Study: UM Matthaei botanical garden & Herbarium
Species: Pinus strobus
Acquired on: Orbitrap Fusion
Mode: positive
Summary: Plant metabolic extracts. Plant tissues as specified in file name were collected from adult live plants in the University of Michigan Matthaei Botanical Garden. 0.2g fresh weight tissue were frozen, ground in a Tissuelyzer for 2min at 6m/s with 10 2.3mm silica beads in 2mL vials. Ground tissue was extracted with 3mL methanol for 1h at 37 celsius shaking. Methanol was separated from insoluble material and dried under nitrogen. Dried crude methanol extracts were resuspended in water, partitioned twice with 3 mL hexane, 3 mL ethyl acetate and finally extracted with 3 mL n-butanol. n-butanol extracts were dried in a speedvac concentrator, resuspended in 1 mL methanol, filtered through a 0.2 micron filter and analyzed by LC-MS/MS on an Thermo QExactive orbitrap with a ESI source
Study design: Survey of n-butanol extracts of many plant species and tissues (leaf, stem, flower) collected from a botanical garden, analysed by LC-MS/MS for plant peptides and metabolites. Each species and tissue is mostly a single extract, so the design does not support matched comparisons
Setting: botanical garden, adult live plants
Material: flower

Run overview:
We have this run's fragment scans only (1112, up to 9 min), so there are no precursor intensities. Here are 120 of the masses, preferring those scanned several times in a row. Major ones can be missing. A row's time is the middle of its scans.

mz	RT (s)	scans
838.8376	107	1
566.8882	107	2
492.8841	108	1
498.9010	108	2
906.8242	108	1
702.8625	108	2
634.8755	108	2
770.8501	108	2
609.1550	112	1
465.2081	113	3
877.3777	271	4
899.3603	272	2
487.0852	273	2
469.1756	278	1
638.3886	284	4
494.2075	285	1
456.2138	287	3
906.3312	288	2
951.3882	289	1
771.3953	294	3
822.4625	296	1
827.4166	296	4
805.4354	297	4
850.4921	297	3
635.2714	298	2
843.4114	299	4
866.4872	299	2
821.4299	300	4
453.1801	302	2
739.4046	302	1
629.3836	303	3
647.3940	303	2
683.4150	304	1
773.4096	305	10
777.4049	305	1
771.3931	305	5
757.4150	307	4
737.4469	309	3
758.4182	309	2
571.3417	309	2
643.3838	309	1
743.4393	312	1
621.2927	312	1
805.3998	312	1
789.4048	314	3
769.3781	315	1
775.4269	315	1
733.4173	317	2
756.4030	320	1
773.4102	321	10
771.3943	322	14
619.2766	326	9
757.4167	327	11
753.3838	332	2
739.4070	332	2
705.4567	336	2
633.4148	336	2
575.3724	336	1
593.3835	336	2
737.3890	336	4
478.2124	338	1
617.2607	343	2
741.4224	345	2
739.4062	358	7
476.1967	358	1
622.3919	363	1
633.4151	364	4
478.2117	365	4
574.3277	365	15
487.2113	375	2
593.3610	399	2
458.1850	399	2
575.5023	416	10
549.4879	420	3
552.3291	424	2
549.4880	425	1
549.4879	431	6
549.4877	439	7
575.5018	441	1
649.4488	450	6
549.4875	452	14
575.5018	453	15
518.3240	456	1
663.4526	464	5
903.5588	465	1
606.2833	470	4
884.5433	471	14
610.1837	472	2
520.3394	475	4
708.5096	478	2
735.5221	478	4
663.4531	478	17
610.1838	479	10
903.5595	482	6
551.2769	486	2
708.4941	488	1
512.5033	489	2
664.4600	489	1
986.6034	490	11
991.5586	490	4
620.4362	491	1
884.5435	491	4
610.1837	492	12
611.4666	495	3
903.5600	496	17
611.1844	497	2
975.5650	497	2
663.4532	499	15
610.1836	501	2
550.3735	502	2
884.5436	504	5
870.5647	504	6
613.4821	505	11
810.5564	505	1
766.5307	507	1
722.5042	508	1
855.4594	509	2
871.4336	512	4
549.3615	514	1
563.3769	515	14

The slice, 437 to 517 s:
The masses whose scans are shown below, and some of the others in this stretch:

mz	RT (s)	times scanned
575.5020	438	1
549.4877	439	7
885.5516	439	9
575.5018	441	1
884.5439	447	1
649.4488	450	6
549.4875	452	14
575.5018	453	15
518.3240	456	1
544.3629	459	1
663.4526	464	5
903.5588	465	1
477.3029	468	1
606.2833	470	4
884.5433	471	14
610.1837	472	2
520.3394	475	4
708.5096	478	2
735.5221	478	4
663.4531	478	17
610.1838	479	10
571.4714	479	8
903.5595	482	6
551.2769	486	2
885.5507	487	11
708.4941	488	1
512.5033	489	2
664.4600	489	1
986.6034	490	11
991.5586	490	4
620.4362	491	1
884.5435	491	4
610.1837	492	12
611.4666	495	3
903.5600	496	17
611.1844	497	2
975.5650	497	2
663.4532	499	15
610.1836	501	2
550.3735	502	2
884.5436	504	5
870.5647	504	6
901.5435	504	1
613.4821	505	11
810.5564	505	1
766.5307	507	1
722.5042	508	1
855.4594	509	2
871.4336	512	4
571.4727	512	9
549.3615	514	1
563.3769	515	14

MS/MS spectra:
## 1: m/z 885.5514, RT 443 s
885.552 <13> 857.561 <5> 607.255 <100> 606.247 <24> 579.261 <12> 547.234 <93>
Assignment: [M+H]+ of C55H72N4O6; a weak lead is Pheophytin-b, C=Cc1c(C)c2cc3nc(c4c5[nH]c(cc6nc(cc1[nH]2)C(C=O)=C6CC)c(C)c5C(=O)C4C(=O)OC)C(CCC(=O)OCC=C(C)CCCC(C)CCCC(C)CCCC(C)C)C3C or something close to it. Likely class: Tetrapyrroles and derivatives.
Peaks: 885.552: C55H73N4O6+ precursor; 857.561: C54H73N4O5+ (loss of CO); 607.255: C35H35N4O6+; 606.247: C35H34N4O6+•; 579.261: C34H35N4O5+; 547.234: C33H31N4O4+

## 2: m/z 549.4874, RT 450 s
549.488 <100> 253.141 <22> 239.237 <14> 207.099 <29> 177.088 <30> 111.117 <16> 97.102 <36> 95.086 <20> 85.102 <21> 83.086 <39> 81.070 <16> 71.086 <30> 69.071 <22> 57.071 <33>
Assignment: Ion formula C35H65O4+; adduct and structure open.
Peaks: 549.488: C35H65O4+ precursor; 239.237: C16H31O+; 111.117: C8H15+; 97.102: C7H13+; 95.086: C7H11+; 85.102: C6H13+; 83.086: C6H11+; 81.070: C6H9+; 71.086: C5H11+; 69.071: C5H9+; 57.071: C4H9+

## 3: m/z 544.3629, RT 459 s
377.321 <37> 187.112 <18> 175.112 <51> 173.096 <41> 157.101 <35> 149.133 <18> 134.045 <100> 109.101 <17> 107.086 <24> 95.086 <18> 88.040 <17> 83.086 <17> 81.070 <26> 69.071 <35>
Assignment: Likely formula C32H49NO6 ([M+H]+, ion C32H50NO6+).
Peaks: 377.321: C28H41+; 187.112: C13H15O+; 175.112: C12H15O+; 173.096: C12H13O+; 157.101: C12H13+; 149.133: C11H17+; 134.045: C4H8NO4+; 109.101: C8H13+; 107.086: C8H11+; 95.086: C7H11+; 88.040: C3H6NO2+; 83.086: C6H11+; 81.070: C6H9+; 69.071: C5H9+

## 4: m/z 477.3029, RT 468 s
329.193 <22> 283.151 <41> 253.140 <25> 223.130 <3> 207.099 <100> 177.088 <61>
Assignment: Not annotated.

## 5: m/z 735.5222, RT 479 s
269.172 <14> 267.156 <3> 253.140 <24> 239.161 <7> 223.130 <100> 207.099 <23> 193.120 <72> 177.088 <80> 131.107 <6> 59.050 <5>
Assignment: Best ion formula, uncertain: C37H76NaO12+. Another ion of the same compound would help confirm this.
Peaks: 269.172: C13H26NaO4+; 239.161: C12H24NaO3+; 131.107: C7H15O2+; 59.050: C3H7O+

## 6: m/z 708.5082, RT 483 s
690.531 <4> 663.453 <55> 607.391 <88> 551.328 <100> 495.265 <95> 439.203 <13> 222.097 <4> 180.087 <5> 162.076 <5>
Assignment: Candidate ion formulas, none certain: C37H76NO7P2+ 0.51. If right, neutral C37H75NO7P2, [M+H]+. Assuming C37H76NO7P2+: fragments: 663.453 C35H69O7P2+, 607.391 C31H61O7P2+, 551.328 C27H53O7P2+, 495.265 C23H45O7P2+, 439.203 C19H37O7P2+, 162.076 C6H12NO4+. Precursor loses C2H7N to 663.453.

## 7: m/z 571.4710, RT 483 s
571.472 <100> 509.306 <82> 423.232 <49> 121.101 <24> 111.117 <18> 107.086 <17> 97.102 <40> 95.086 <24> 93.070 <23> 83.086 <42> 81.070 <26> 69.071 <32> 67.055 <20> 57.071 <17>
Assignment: Best ion formula, uncertain: C37H63O4+.
Peaks: 571.472: C37H63O4+ precursor; 121.101: C9H13+; 111.117: C8H15+; 107.086: C8H11+; 97.102: C7H13+; 95.086: C7H11+; 93.070: C7H9+; 83.086: C6H11+; 81.070: C6H9+; 69.071: C5H9+; 67.055: C5H7+; 57.071: C4H9+

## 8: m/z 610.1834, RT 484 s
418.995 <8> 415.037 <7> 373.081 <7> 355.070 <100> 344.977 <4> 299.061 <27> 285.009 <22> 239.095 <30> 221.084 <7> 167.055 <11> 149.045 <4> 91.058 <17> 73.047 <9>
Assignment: Likely siloxane background ion.

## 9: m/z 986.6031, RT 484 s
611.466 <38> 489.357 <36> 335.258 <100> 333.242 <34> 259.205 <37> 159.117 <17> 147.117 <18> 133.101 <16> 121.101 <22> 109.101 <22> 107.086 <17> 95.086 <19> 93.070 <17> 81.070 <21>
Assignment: Fragments with one fitting formula: 159.117 C12H15+, 147.117 C11H15+, 133.101 C10H13+, 121.101 C9H13+, 109.101 C8H13+, 107.086 C8H11+, 95.086 C7H11+, 93.070 C7H9+, 81.070 C6H9+.

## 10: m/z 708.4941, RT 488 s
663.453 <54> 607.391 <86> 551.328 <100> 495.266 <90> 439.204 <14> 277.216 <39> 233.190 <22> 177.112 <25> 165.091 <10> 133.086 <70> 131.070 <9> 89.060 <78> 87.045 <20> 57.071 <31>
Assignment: Ion formula C36H70NO12+; adduct and structure open.
Peaks: 277.216: C18H29O2+; 233.190: C16H25O+; 177.112: C8H17O4+; 165.091: C10H13O2+; 133.086: C6H13O3+; 131.070: C6H11O3+; 89.060: C4H9O2+; 87.045: C4H7O2+; 57.071: C4H9+

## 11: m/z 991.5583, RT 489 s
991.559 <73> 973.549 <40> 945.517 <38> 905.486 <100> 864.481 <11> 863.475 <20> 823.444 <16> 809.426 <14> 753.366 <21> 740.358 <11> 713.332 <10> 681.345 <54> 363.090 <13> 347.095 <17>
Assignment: Precursor loses H2O to 973.549, C2H6O to 945.517.

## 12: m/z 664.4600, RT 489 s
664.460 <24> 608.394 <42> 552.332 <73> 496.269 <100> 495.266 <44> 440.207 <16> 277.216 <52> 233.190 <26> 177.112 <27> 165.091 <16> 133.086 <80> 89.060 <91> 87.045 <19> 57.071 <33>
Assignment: Best ion formula, uncertain: C34H66NO11+.
Peaks: 664.460: C34H66NO11+ precursor; 277.216: C18H29O2+; 233.190: C16H25O+; 177.112: C8H17O4+; 165.091: C10H13O2+; 133.086: C6H13O3+; 89.060: C4H9O2+; 87.045: C4H7O2+; 57.071: C4H9+

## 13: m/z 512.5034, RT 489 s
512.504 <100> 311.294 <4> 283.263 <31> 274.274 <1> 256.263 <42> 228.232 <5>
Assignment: Ion formula C32H66NO3+; adduct and structure open.
Peaks: 512.504: C32H66NO3+ precursor; 311.294: C20H39O2+; 283.263: C18H35O2+; 256.263: C16H34NO+; 228.232: C14H30NO+

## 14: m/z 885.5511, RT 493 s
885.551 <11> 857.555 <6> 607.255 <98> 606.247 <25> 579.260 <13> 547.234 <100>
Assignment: [M+H]+ of C55H72N4O6; a weak lead is Pheophytin-b, C=Cc1c(C)c2cc3nc(c4c5[nH]c(cc6nc(cc1[nH]2)C(C=O)=C6CC)c(C)c5C(=O)C4C(=O)OC)C(CCC(=O)OCC=C(C)CCCC(C)CCCC(C)CCCC(C)C)C3C or something close to it.
Peaks: 885.551: C55H73N4O6+ precursor; 857.555: C54H73N4O5+ (loss of CO); 607.255: C35H35N4O6+; 606.247: C35H34N4O6+•; 579.260: C34H35N4O5+; 547.234: C33H31N4O4+

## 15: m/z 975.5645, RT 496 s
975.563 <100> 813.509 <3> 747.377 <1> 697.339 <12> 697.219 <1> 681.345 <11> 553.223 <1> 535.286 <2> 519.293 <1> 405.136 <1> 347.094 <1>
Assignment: Best ion formula, uncertain: C43H90N2NaO16P2+. Another ion of the same compound would help confirm this.

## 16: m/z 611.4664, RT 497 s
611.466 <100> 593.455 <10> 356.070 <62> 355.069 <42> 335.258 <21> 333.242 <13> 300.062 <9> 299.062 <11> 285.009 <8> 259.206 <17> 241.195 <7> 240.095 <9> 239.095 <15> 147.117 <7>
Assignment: Best ion formula, uncertain: C39H63O5+.

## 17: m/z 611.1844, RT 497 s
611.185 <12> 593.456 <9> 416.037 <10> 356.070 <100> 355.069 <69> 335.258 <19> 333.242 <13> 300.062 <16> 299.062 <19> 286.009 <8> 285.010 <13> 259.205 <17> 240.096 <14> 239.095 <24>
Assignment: No annotation.

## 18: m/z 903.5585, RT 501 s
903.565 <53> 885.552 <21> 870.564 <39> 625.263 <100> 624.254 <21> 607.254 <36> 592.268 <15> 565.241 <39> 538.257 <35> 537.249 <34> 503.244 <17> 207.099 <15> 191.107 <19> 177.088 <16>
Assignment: Best ion formula, uncertain: C55H75N4O7+.
Peaks: 903.565: C55H75N4O7+ precursor; 885.552: C55H73N4O6+ (loss of H2O); 607.254: C35H35N4O6+; 592.268: C37H38NO6+; 537.249: C32H33N4O4+; 207.099: C7H15N2O5+; 191.107: C12H15O2+

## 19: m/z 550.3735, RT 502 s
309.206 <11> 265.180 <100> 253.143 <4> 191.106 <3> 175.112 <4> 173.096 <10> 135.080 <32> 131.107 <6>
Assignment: [M+NH4]+ of C31H48O7; best candidate, uncertain: CCCCOCCOCC(O)COc1ccc(C(C)(C)c2ccc(OCC(O)COCCCC)cc2)cc1.
Peaks: 309.206: C18H29O4+; 265.180: C16H25O3+; 253.143: C14H21O4+; 173.096: C12H13O+; 135.080: C9H11O+; 131.107: C7H15O2+
Chance of each structure for C31H48O7 [M+NH4]+: CCCCOCCOCC(O)COc1ccc(C(C)(C)c2ccc(OCC(O)COCCCC)cc2)cc1 (65%); CC(C)COCCOCC(O)COc1ccc(C(C)(C)c2ccc(OCC(O)COCC(C)C)cc2)cc1 (in silico) (3%); other (32%)

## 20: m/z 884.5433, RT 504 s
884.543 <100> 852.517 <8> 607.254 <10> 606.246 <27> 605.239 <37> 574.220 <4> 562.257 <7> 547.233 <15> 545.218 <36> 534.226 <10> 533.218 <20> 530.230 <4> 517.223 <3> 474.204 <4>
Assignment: Best ion formula, uncertain: C43H80NO17+. What was isolated is the M+2 isotope of that ion.

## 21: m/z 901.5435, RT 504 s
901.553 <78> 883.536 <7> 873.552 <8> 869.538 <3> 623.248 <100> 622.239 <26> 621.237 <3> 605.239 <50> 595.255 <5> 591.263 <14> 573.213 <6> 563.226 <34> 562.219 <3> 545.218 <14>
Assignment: Best ion formula, uncertain: C55H73N4O7+.
Peaks: 901.553: C55H73N4O7+ precursor; 883.536: C55H71N4O6+ (loss of H2O); 873.552: C54H73N4O6+ (loss of CO); 623.248: C35H35N4O7+; 605.239: C35H33N4O6+; 595.255: C34H35N4O6+; 591.263: C35H35N4O5+; 573.213: C34H29N4O5+; 545.218: C33H29N4O4+
Chance of each structure for C55H72N4O7 [M+H]+: C=CC1=C(C)C2=NC1=CC1=NC(=C(CC)C1=CO)C=c1[nH]c3c(c1C)C(=O)C(O)(C(=O)OC)C=3C1=NC(=C2)C(C)C1CCC(=O)OCC=C(C)CCCC(C)CCCC(C)CCCC(C)C (50%); other (50%)

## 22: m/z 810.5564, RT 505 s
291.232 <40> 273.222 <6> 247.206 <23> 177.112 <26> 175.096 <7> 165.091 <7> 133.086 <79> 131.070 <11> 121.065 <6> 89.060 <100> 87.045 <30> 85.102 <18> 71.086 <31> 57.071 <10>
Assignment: [M+NH4]+ of C41H76O14; a weak lead is CCCCCCCCCc1ccc(OCCOCCOCCOCCOCCOCCOCCOCCOCCOCCOCCOCCOCCO)cc1 or something close to it.
Peaks: 291.232: C19H31O2+; 273.222: C19H29O+; 247.206: C17H27O+; 177.112: C8H17O4+; 175.096: C8H15O4+; 165.091: C10H13O2+; 133.086: C6H13O3+; 131.070: C6H11O3+; 121.065: C8H9O+; 89.060: C4H9O2+; 87.045: C4H7O2+; 85.102: C6H13+; 71.086: C5H11+; 57.071: C4H9+
Chance of each structure for C41H76O14 [M+NH4]+: CCCCCCCCCc1ccc(OCCOCCOCCOCCOCCOCCOCCOCCOCCOCCOCCOCCOCCO)cc1 (23%); CCCCCCC(C)(C)c1ccc(OCCOCCOCCOCCOCCOCCOCCOCCOCCOCCOCCOCCOCCO)cc1 (5%); CCC(C)CCC(CC)c1ccc(OCCOCCOCCOCCOCCOCCOCCOCCOCCOCCOCCOCCOCCO)cc1 (5%); CCCCCC(C)(CC)c1ccc(OCCOCCOCCOCCOCCOCCOCCOCCOCCOCCOCCOCCOCCO)cc1 (3%); other (64%)

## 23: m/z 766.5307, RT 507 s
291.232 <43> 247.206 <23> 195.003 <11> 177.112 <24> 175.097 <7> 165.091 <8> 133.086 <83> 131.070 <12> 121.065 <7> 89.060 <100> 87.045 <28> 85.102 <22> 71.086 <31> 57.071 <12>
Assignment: [M+NH4]+ of C39H72O13; a weak lead is CCCCCCCCCc1ccc(OCCOCCOCCOCCOCCOCCOCCOCCOCCOCCOCCOCCO)cc1 or something close to it.
Peaks: 291.232: C19H31O2+; 247.206: C17H27O+; 177.112: C8H17O4+; 175.097: C8H15O4+; 165.091: C10H13O2+; 133.086: C6H13O3+; 131.070: C6H11O3+; 121.065: C8H9O+; 89.060: C4H9O2+; 87.045: C4H7O2+; 85.102: C6H13+; 71.086: C5H11+; 57.071: C4H9+
Chance of each structure for C39H72O13 [M+NH4]+: CCCCCCCCCc1ccc(OCCOCCOCCOCCOCCOCCOCCOCCOCCOCCOCCOCCO)cc1 (33%); CCCCCCC(C)(C)c1ccc(OCCOCCOCCOCCOCCOCCOCCOCCOCCOCCOCCOCCO)cc1 (4%); other (63%)

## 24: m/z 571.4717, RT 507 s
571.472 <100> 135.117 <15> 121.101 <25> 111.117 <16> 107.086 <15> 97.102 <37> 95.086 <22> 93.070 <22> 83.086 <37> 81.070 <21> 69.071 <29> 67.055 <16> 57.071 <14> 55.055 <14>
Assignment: Best ion formula, uncertain: C37H63O4+.
Peaks: 571.472: C37H63O4+ precursor; 135.117: C10H15+; 121.101: C9H13+; 111.117: C8H15+; 107.086: C8H11+; 97.102: C7H13+; 95.086: C7H11+; 93.070: C7H9+; 83.086: C6H11+; 81.070: C6H9+; 69.071: C5H9+; 67.055: C5H7+; 57.071: C4H9+; 55.055: C4H7+

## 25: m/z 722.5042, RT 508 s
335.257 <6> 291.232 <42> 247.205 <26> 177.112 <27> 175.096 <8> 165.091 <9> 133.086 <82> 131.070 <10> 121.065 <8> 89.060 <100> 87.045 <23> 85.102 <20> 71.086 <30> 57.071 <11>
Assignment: [M+NH4]+ of C37H68O12; a weak lead is CCCCCCCCCc1ccc(OCCOCCOCCOCCOCCOCCOCCOCCOCCOCCOCCO)cc1 or something close to it. Likely class: Phenol ethers.
Peaks: 335.257: C21H35O3+; 291.232: C19H31O2+; 247.205: C17H27O+; 177.112: C8H17O4+; 175.096: C8H15O4+; 165.091: C10H13O2+; 133.086: C6H13O3+; 131.070: C6H11O3+; 121.065: C8H9O+; 89.060: C4H9O2+; 87.045: C4H7O2+; 85.102: C6H13+; 71.086: C5H11+; 57.071: C4H9+
Chance of each structure for C37H68O12 [M+NH4]+: CCCCCCCCCc1ccc(OCCOCCOCCOCCOCCOCCOCCOCCOCCOCCOCCO)cc1 (37%); CCCCCCC(C)(C)c1ccc(OCCOCCOCCOCCOCCOCCOCCOCCOCCOCCOCCO)cc1 (11%); CCC(C)CCC(CC)c1ccc(OCCOCCOCCOCCOCCOCCOCCOCCOCCOCCOCCO)cc1 (6%); other (46%)

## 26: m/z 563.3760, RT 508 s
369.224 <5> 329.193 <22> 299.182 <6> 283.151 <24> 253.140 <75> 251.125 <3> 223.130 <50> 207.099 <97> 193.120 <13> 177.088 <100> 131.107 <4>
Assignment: Candidate ion formulas, none certain: C27H56NaO10+ 0.45.

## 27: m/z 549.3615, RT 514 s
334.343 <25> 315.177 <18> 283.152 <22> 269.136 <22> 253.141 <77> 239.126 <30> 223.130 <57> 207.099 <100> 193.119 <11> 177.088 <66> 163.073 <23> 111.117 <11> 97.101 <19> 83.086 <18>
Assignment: Fragments with one fitting formula: 111.117 C8H15+, 97.101 C7H13+, 83.086 C6H11+.

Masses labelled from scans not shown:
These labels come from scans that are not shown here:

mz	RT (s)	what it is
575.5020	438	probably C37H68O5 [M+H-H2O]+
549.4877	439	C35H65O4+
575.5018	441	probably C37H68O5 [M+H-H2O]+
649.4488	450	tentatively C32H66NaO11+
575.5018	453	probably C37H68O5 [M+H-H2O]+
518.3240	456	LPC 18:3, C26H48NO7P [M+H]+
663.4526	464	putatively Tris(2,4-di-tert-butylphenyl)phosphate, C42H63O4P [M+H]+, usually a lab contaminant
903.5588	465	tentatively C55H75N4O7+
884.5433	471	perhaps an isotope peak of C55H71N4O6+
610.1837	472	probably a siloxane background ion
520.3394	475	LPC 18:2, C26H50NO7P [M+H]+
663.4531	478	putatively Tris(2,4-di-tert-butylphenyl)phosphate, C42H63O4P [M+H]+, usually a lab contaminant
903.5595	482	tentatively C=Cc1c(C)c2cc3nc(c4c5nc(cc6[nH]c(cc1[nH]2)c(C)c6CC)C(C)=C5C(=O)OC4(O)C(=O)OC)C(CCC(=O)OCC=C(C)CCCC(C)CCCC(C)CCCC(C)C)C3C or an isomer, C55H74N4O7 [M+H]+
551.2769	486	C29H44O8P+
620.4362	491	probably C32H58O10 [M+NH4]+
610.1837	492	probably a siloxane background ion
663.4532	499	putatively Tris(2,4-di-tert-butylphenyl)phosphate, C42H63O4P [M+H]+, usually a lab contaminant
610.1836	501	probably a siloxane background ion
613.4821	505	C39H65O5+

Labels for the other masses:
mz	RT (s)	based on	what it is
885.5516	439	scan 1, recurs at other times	tentatively Pheophytin-b or an isomer, C55H72N4O6 [M+H]+ (perhaps background, or a peak's tail)
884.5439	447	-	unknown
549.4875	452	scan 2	C35H65O4+
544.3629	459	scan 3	probably C32H49NO6 [M+H]+
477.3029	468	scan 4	unknown
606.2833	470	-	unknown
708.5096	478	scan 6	unknown
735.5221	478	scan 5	tentatively C37H76NaO12+
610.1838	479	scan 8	probably a siloxane background ion
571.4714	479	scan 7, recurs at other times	tentatively C37H63O4+ (perhaps background, or a peak's tail)
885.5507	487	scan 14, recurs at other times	tentatively Pheophytin-b or an isomer, C55H72N4O6 [M+H]+ (perhaps background, or a peak's tail)
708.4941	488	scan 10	C36H70NO12+
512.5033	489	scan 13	C32H66NO3+
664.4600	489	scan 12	tentatively C34H66NO11+
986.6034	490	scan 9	unknown
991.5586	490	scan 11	unknown
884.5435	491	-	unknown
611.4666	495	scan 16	tentatively C39H63O5+
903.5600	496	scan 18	tentatively C55H75N4O7+
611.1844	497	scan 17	unknown
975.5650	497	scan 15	tentatively C43H90N2NaO16P2+
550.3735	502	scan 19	tentatively CCCCOCCOCC(O)COc1ccc(C(C)(C)c2ccc(OCC(O)COCCCC)cc2)cc1, C31H48O7 [M+NH4]+, usually a lab contaminant
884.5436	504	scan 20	perhaps an isotope peak of C43H80NO17+
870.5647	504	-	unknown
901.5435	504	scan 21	tentatively C55H73N4O7+
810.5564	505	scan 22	tentatively CCCCCCCCCc1ccc(OCCOCCOCCOCCOCCOCCOCCOCCOCCOCCOCCOCCOCCO)cc1 or an isomer, C41H76O14 [M+NH4]+, usually a lab contaminant
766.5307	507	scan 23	tentatively CCCCCCCCCc1ccc(OCCOCCOCCOCCOCCOCCOCCOCCOCCOCCOCCOCCO)cc1 or an isomer, C39H72O13 [M+NH4]+, usually a lab contaminant
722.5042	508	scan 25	tentatively CCCCCCCCCc1ccc(OCCOCCOCCOCCOCCOCCOCCOCCOCCOCCOCCO)cc1 or an isomer, C37H68O12 [M+NH4]+, usually a lab contaminant
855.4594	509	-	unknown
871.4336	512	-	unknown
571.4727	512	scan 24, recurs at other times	tentatively C37H63O4+ (perhaps background, or a peak's tail)
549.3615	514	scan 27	unknown
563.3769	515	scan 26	unknown